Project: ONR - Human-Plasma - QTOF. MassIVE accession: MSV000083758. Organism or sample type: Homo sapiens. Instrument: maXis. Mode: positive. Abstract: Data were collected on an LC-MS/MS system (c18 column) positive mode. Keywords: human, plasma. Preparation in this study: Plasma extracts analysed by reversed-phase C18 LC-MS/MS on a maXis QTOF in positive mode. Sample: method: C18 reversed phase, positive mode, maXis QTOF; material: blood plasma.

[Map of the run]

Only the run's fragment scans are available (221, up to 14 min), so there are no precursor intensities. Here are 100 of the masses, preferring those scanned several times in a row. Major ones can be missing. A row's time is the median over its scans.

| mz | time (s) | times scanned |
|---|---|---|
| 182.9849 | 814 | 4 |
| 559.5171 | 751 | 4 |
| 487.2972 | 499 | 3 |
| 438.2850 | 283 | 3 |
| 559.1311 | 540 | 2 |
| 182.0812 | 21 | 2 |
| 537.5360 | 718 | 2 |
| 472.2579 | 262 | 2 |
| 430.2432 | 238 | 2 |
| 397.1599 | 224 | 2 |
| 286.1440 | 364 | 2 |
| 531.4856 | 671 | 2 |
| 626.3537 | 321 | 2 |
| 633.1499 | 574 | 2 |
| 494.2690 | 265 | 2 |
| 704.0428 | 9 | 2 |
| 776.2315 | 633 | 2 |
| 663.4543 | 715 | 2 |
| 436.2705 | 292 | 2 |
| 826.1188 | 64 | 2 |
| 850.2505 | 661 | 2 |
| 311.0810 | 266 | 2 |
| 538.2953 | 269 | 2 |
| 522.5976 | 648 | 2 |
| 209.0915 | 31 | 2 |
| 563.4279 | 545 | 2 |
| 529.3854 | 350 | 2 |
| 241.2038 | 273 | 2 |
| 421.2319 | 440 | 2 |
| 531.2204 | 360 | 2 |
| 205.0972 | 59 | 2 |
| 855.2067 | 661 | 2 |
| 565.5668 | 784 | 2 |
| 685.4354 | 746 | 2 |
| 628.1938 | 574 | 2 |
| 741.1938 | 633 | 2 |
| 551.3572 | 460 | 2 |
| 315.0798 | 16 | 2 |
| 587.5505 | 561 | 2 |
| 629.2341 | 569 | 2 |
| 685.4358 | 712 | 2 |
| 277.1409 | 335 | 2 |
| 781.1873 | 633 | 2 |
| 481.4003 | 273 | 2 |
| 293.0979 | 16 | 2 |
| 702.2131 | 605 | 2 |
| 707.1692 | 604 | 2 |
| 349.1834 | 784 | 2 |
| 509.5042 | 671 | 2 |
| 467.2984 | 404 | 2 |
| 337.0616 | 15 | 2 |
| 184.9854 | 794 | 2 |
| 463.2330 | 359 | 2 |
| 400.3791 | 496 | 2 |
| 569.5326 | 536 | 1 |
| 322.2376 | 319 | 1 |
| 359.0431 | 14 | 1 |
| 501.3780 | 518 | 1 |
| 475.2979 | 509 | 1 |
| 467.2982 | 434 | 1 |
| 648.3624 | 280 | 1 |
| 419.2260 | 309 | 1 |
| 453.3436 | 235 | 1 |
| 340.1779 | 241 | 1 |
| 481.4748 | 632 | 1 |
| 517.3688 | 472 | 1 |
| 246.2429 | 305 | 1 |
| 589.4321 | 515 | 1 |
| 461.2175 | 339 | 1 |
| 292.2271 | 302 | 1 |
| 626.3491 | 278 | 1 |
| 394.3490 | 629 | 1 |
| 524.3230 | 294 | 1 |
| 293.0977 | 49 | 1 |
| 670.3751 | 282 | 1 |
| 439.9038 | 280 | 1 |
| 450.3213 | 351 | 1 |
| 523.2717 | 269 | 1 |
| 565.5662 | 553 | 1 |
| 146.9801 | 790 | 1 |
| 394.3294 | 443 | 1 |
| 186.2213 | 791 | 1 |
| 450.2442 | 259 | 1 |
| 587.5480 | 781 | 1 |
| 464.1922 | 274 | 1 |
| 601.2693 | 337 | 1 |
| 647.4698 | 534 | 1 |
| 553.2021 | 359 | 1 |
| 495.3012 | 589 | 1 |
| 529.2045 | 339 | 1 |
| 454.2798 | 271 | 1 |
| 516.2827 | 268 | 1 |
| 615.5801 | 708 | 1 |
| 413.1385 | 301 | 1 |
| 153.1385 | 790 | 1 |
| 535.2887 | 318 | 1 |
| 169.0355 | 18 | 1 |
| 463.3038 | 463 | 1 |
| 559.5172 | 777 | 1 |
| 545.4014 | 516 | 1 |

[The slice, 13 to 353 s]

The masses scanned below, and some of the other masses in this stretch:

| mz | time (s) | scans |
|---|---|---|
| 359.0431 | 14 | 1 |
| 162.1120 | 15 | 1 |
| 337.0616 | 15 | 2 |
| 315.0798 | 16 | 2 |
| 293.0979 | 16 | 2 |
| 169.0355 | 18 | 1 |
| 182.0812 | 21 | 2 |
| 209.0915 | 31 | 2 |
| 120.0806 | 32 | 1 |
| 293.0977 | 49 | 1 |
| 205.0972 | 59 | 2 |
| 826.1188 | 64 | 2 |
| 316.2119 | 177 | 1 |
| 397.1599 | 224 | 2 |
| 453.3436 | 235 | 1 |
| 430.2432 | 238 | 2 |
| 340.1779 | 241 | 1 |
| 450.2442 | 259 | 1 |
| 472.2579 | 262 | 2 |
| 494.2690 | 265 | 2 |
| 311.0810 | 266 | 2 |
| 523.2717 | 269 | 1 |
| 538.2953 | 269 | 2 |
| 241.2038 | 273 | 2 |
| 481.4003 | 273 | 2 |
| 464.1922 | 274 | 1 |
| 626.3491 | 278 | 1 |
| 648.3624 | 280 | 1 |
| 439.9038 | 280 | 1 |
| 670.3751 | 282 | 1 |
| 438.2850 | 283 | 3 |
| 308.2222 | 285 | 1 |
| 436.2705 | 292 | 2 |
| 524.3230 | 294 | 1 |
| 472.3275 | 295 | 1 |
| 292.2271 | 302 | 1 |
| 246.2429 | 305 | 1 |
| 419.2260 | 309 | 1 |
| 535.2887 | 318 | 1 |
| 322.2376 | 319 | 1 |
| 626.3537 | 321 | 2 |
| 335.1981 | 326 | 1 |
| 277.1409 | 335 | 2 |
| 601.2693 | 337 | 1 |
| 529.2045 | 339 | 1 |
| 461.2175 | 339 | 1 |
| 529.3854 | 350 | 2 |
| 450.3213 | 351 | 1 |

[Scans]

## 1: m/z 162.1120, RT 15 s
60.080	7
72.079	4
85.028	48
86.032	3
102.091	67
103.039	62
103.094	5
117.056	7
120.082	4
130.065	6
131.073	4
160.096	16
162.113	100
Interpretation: Composition C7H16NO3+; not identified further.
Peaks:
- 162.113 C7H16NO3+ (precursor)
- 103.039 C4H7O3+ (loss of C3H9N)
- 102.091 C5H12NO+ (loss of C2H4O2)
- 85.028 C4H5O2+
- 60.080 C3H10N+

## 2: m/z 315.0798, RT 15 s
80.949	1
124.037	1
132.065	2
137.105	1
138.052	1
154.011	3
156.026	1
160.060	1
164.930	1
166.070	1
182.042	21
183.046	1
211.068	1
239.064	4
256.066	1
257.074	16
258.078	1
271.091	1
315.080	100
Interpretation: C10H16N2O8, [M+Na]+: EDTA or an isomer (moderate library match). O=C(O)CN(CCN(CC(=O)O)CC(=O)O)CC(=O)O. Compound class: Organic acids and derivatives / Carboxylic acids and derivatives.
Peaks:
- 315.080 C10H16N2NaO8+ (precursor)
- 257.074 C8H14N2NaO6+ (loss of C2H2O2)
- 239.064 C8H12N2NaO5+ (loss of C2H4O3)
- 182.042 C6H9NNaO4+
- 156.026 C4H7NNaO4+
- 154.011 C4H5NNaO4+
- 138.052 C5H9NNaO2+

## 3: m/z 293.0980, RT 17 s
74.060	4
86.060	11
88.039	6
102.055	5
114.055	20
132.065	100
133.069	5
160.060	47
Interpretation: Comes out with scan 2, and together they fit one molecule, C10H16N2O8, as [M+Na]+ there and [M+H]+ here. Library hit: EDTA; C10H16N2O8; [M+H]+; O=C(O)CN(CCN(CC(=O)O)CC(=O)O)CC(=O)O. Class: Organic acids and derivatives / Carboxylic acids and derivatives.
Peaks:
- 160.060 C6H10NO4+ (*CCN(CC(=O)O)CC(=O)O)
- 132.065 C5H10NO3+
- 114.055 C5H8NO2+
- 102.055 C4H8NO2+
- 88.039 C3H6NO2+
- 86.060 C4H8NO+
- 74.060 C3H8NO+

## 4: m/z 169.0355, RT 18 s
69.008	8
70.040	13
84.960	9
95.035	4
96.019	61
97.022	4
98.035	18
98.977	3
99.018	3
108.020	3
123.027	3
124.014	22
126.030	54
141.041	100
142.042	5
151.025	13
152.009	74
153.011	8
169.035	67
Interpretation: Level 2: Uric acid | C5H4N4O3 | [M+H]+ | O=c1[nH]c(=O)c2[nH]c(=O)[nH]c2[nH]1. Class: Imidazopyrimidines.
Peaks:
- 169.035 C5H5N4O3+ (precursor)
- 151.025 C5H3N4O2+ (loss of H2O)
- 141.041 C4H5N4O2+ (loss of CO)
- 126.030 C4H4N3O2+ (loss of HNCO)
- 124.014 C4H2N3O2+ (loss of CH3NO)
- 99.018 C3H3N2O2+ (loss of C2H2N2O)
- 98.035 C3H4N3O+ (loss of C2HNO2)
- 96.019 C3H2N3O+ (loss of C2H3NO2)
- 69.008 C2HN2O+

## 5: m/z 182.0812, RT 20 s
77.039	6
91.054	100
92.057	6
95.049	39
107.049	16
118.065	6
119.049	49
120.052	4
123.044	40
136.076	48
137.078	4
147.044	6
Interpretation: C9H11NO3, seen as [M+H]+. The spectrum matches Tyrosine, NC(Cc1ccc(O)cc1)C(=O)O (MSI level 2). Belongs to Organic acids and derivatives > Carboxylic acids and derivatives.
Peaks:
- 147.044 C9H7O2+ (loss of H2O + NH3)
- 136.076 C8H10NO+ tyrosine immonium
- 123.044 C7H7O2+ (loss of C2H5NO)
- 119.049 C8H7O+ (loss of CH5NO2)
- 118.065 C8H8N+ (loss of CH2O2 + H2O)
- 107.049 C7H7O+ hydroxybenzyl
- 95.049 C6H7O+ (*c1ccc(O)cc1)
- 91.054 C7H7+ benzyl/tropylium
- 77.039 C6H5+ phenyl

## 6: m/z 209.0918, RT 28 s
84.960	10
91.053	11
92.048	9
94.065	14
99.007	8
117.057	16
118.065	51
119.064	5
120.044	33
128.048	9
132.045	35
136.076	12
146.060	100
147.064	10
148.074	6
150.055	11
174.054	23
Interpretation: [M+H]+ of Kynurenine (C10H12N2O3); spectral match. Nc1ccccc1C(=O)CC(N)C(=O)O. (Organooxygen compounds).
Peaks:
- 146.060 C9H8NO+ (loss of CH5NO2)
- 136.076 C8H10NO+ (*CC(=O)c1ccccc1N)
- 120.044 C7H6NO+ (*C(=O)c1ccccc1N)
- 118.065 C8H8N+ (loss of C2H5NO3)
- 117.057 C8H7N+•
- 99.007 C4H3O3+
- 94.065 C6H8N+ (*c1ccccc1N)
- 92.048 C6H6N+ (*c1ccccc1N)

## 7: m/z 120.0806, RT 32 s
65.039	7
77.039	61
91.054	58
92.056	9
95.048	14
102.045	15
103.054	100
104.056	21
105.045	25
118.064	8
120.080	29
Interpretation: Composition C8H10N+; not identified further.
Peaks:
- 120.080 C8H10N+ (precursor)
- 103.054 C8H7+ (loss of NH3)
- 91.054 C7H7+ (loss of CH3N)
- 77.039 C6H5+ (loss of C2H5N)
- 65.039 C5H5+ (loss of C3H5N)

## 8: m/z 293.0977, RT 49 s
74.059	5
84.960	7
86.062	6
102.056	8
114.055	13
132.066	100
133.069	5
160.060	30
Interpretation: EDTA, C10H16N2O8, [M+H]+, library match (level 2). SMILES O=C(O)CN(CCN(CC(=O)O)CC(=O)O)CC(=O)O. Compound class: Carboxylic acids and derivatives.
Peaks:
- 160.060 C6H10NO4+ (*CCN(CC(=O)O)CC(=O)O)
- 132.066 C5H10NO3+
- 114.055 C5H8NO2+

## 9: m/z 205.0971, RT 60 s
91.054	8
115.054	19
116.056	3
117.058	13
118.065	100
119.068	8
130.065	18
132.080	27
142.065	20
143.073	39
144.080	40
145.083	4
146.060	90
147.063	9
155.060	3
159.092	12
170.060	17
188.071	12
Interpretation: [M+H]+, C11H12N2O2, NC(Cc1c[nH]c2ccccc12)C(=O)O, Tryptophan [level 2]. (Organoheterocyclic compounds > Indoles and derivatives).
Peaks:
- 188.071 C11H10NO2+ (loss of NH3)
- 170.060 C11H8NO+ (loss of H2O + NH3)
- 159.092 C10H11N2+ tryptophan immonium
- 146.060 C9H8NO+ (loss of C2H5NO)
- 144.080 C10H10N+ (loss of CH3NO2)
- 143.073 C10H9N+•
- 142.065 C10H8N+ (loss of CH5NO2)
- 132.080 C9H10N+ (*Cc1c[nH]c2ccccc12)
- 130.065 C9H8N+ indolylmethyl (quinolinium)
- 118.065 C8H8N+ (*c1c[nH]c2ccccc12)
- 117.058 C8H7N+•
- 115.054 C9H7+ (loss of C2H6N2O2)
- 91.054 C7H7+

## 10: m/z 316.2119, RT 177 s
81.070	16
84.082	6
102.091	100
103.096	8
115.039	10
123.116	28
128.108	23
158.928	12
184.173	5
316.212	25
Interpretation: Ion C16H30NO5+, likely [M+H]+ of C16H29NO5; structure open. Likely class: Fatty Acyls.
Peaks:
- 316.212 C16H30NO5+ (precursor)
- 123.116 C9H15+
- 115.039 C5H7O3+
- 102.091 C5H12NO+
- 81.070 C6H9+
Candidates for C16H29NO5 [M+H]+, with the chance of each:
- COC(=O)CCC(=O)OCCN1C(C)(C)CC(O)CC1(C)C 0.11
- CC1(C)CC(OC(=O)CCCC(=O)O)CC(C)(C)N1CCO (in silico) 0.03
- COC(=O)CCC(=O)OC1CC(C)(C)N(CCO)C(C)(C)C1 (in silico) 0.03
- none of these 0.83

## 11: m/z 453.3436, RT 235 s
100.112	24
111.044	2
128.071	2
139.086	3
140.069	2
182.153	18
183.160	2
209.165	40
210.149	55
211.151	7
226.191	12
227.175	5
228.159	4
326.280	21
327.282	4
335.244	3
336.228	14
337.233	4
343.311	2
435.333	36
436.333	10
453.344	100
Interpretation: Composition C24H45N4O4+; not identified further. Likely class: Lactams.
Peaks:
- 453.344 C24H45N4O4+ (precursor)
- 435.333 C24H43N4O3+ (loss of H2O)
- 343.311 C23H39N2+
- 336.228 C18H30N3O3+
- 335.244 C18H31N4O2+
- 326.280 C18H36N3O2+
- 228.159 C12H22NO3+
- 227.175 C12H23N2O2+
- 226.191 C12H24N3O+
- 210.149 C12H20NO2+
- 209.165 C12H21N2O+
- 182.153 C11H20NO+
- 139.086 C7H11N2O+
- 111.044 C6H7O2+
- 100.112 C6H14N+

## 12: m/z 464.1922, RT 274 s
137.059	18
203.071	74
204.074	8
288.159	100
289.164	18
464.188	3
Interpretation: Ion C23H30NO9+, likely [M+H]+ of C23H29NO9; structure open. Likely class: Organooxygen compounds.
Peaks:
- 464.188 C23H30NO9+ (precursor)
- 288.159 C17H22NO3+
- 203.071 C12H11O3+
- 137.059 C8H9O2+
Candidates for C23H29NO9 [M+H]+, with the chance of each:
- COc1cc(C=CC=CC(=O)N2CCCCC2)ccc1OC1OC(C(=O)O)C(O)C(O)C1O (in silico) 0.21
- COc1ccc(C=CC=CC(=O)N2CCCCC2)cc1OC1OC(C(=O)O)C(O)C(O)C1O (in silico) 0.03
- none of these 0.76

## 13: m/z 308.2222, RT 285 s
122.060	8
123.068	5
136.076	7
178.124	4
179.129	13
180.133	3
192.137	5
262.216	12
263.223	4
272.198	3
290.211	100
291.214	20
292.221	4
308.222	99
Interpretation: Ion C18H30NO3+, likely [M+H]+ of C18H29NO3; structure open. Likely class: Pyridines and derivatives.
Peaks:
- 308.222 C18H30NO3+ (precursor)
- 290.211 C18H28NO2+ (loss of H2O)
- 262.216 C17H28NO+ (loss of CH2O2)
- 192.137 C12H18NO+
- 136.076 C8H10NO+
- 122.060 C7H8NO+

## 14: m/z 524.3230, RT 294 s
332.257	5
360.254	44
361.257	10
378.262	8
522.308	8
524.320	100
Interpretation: Ion C28H46NO8+, likely [M+H]+ of C28H45NO8; structure open.
Peaks:
- 524.320 C28H46NO8+ (precursor)
- 378.262 C22H36NO4+
- 360.254 C22H34NO3+

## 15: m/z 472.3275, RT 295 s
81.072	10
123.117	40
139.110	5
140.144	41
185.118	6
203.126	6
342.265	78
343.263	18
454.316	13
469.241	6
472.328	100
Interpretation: Formula only (level 4): C25H45NO7, [M+H]+.
Peaks:
- 472.328 C25H46NO7+ (precursor)
- 454.316 C25H44NO6+ (loss of H2O)
- 343.263 C23H35O2+
- 342.265 C19H36NO4+
- 140.144 C9H18N+
- 123.117 C9H15+

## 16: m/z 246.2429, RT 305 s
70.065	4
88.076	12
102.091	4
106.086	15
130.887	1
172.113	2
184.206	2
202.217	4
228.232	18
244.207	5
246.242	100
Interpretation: Composition C14H32NO2+; not identified further.
Peaks:
- 246.242 C14H32NO2+ (precursor)
- 228.232 C14H30NO+ (loss of H2O)
- 184.206 C12H26N+ (loss of C2H6O2)

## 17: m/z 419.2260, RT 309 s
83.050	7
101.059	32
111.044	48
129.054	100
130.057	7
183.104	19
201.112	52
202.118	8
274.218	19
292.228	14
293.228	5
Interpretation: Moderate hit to (AA-BD)2 linear, O=C(O)CCCCC(=O)OCCCCOC(=O)CCCCC(=O)OCCCCO; C20H34O9 as [M+H]+. The formula is firmer than the structure.
Peaks:
- 201.112 C10H17O4+
- 129.054 C6H9O3+
- 111.044 C6H7O2+
- 101.059 C5H9O2+
- 83.050 C5H7O+

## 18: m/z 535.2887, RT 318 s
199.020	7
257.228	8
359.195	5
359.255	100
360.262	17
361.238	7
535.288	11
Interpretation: Ion C27H44NaO9+, likely [M+Na]+ of C27H44O9; structure open. Likely class: Steroids and steroid derivatives.
Peaks:
- 535.288 C27H44NaO9+ (precursor)
- 361.238 C22H33O4+
- 359.255 C21H36NaO3+
Candidates for C27H44O9 [M+Na]+, with the chance of each:
- Pregnanetriol 3a-O-b-glucuronide, CC(O)C1(O)CCC2C3CCC4CC(OC5OC(C(=O)O)C(O)C(O)C5O)CCC4(C)C3CCC21C 0.09
- CC(O)C1CCC2C3CC(O)C4CC(OC5OC(C(=O)O)C(O)C(O)C5O)CCC4(C)C3CCC12C 0.04
- none of these 0.87

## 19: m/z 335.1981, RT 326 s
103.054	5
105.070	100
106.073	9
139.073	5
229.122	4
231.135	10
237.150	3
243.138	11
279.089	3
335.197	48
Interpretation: Ion C19H23N6+, likely [M+H]+ of C19H22N6; structure open.
Peaks:
- 335.197 C19H23N6+ (precursor)
- 231.135 C11H15N6+
- 105.070 C8H9+
- 103.054 C8H7+
Candidates for C19H22N6 [M+H]+, with the chance of each:
- 2-N,4-N-bis(2-phenylethyl)-1,3,5-triazine-2,4,6-triamine, Nc1nc(NCCc2ccccc2)nc(NCCc2ccccc2)n1 0.05
- Cc1ccccc1CNc1nc(N)nc(NCc2ccccc2C)n1 (in silico) 0.05
- Cc1ccc(CNc2nc(N)nc(NCc3ccc(C)cc3)n2)cc1 (in silico) 0.03
- none of these 0.87

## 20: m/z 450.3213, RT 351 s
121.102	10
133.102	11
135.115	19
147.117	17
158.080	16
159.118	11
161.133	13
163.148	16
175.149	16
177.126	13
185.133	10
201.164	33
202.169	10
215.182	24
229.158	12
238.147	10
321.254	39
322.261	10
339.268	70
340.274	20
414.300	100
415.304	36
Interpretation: Putatively glycodeoxycholic acid (C26H43NO5, [M+H]+): C(NC(=O)CCC(C)C1CCC2C3CCC4CC(O)CCC4(C)C3CC(O)C12C)C(=O)O. Compound class: Steroids and steroid derivatives.
Peaks:
- 414.300 C26H40NO3+ (loss of 2 H2O)
- 339.268 C24H35O+
- 229.158 C16H21O+
- 201.164 C15H21+
- 185.133 C14H17+
- 177.126 C12H17O+
- 175.149 C13H19+
- 161.133 C12H17+
- 158.080 C7H12NO3+ (*C(C)CCC(=O)NCC(=O)O)
- 147.117 C11H15+
- 121.102 C9H13+

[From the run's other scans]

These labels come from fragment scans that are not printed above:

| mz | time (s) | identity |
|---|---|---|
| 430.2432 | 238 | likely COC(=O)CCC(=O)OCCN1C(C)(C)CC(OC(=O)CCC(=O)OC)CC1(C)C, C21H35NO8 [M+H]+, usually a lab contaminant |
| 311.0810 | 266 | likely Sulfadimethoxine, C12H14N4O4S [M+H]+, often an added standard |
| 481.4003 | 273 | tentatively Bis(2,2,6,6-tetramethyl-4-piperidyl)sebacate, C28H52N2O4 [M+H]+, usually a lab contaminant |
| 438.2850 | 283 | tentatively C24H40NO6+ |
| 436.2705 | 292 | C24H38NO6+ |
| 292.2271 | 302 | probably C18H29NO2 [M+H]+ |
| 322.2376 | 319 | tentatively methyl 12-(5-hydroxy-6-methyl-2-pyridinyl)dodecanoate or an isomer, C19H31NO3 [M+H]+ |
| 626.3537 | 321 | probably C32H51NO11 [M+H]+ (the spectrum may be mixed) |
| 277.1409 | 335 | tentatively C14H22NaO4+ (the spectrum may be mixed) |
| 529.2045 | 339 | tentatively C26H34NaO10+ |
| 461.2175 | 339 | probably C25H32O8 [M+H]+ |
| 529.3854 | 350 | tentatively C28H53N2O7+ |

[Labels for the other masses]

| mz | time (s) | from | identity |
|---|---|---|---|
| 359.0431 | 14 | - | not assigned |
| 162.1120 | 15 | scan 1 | C7H16NO3+ |
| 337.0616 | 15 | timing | probably [M+2Na-H]+ of the molecule that gives 293.0979 (putatively EDTA), usually a lab contaminant |
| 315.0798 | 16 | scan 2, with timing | probably [M+Na]+ of the molecule that gives 293.0979 (putatively EDTA), usually a lab contaminant |
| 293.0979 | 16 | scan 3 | putatively EDTA, C10H16N2O8 [M+H]+, usually a lab contaminant |
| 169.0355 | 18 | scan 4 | putatively Uric acid, C5H4N4O3 [M+H]+ |
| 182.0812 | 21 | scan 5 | putatively Tyrosine, C9H11NO3 [M+H]+ |
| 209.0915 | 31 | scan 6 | putatively Kynurenine, C10H12N2O3 [M+H]+ |
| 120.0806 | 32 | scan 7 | C8H10N+ |
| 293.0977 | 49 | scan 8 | putatively EDTA, C10H16N2O8 [M+H]+, usually a lab contaminant |
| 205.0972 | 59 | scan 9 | putatively Tryptophan, C11H12N2O2 [M+H]+ |
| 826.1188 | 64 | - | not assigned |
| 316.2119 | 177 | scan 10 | probably C16H29NO5 [M+H]+ |
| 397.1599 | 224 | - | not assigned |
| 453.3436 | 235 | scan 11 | C24H45N4O4+ |
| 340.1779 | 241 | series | likely a PEG-type polymer or detergent, one of a series 44.026 Da apart in neutral mass |
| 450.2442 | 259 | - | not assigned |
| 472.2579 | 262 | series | likely a PEG-type polymer or detergent, one of a series 44.026 Da apart in neutral mass |
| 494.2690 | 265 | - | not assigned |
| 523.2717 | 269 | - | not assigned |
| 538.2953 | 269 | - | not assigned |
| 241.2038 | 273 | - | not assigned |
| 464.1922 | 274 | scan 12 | probably C23H29NO9 [M+H]+ |
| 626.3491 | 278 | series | likely a PEG-type polymer or detergent, one of a series 44.026 Da apart in neutral mass |
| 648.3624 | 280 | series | likely a PEG-type polymer or detergent, one of a series 44.026 Da apart in neutral mass |
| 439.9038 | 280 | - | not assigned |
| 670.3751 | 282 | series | likely a PEG-type polymer or detergent, one of a series 44.026 Da apart in neutral mass |
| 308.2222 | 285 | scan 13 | probably C18H29NO3 [M+H]+ |
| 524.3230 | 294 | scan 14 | probably C28H45NO8 [M+H]+ |
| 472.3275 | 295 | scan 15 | probably C25H45NO7 [M+H]+ |
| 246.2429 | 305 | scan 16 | C14H32NO2+ |
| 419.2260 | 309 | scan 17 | tentatively (AA-BD)2 linear or an isomer, C20H34O9 [M+H]+, usually a lab contaminant |
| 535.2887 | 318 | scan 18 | probably C27H44O9 [M+Na]+ |
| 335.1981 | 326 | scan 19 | probably C19H22N6 [M+H]+ |
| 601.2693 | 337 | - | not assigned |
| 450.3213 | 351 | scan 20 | putatively glycodeoxycholic acid, C26H43NO5 [M+H]+ |

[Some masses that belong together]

- At 16 s, 3 masses probably come from one molecule, putatively EDTA (C10H16N2O8), usually a lab contaminant: 293.0979 [M+H]+, 315.0798 [M+Na]+ and 337.0616 [M+2Na-H]+.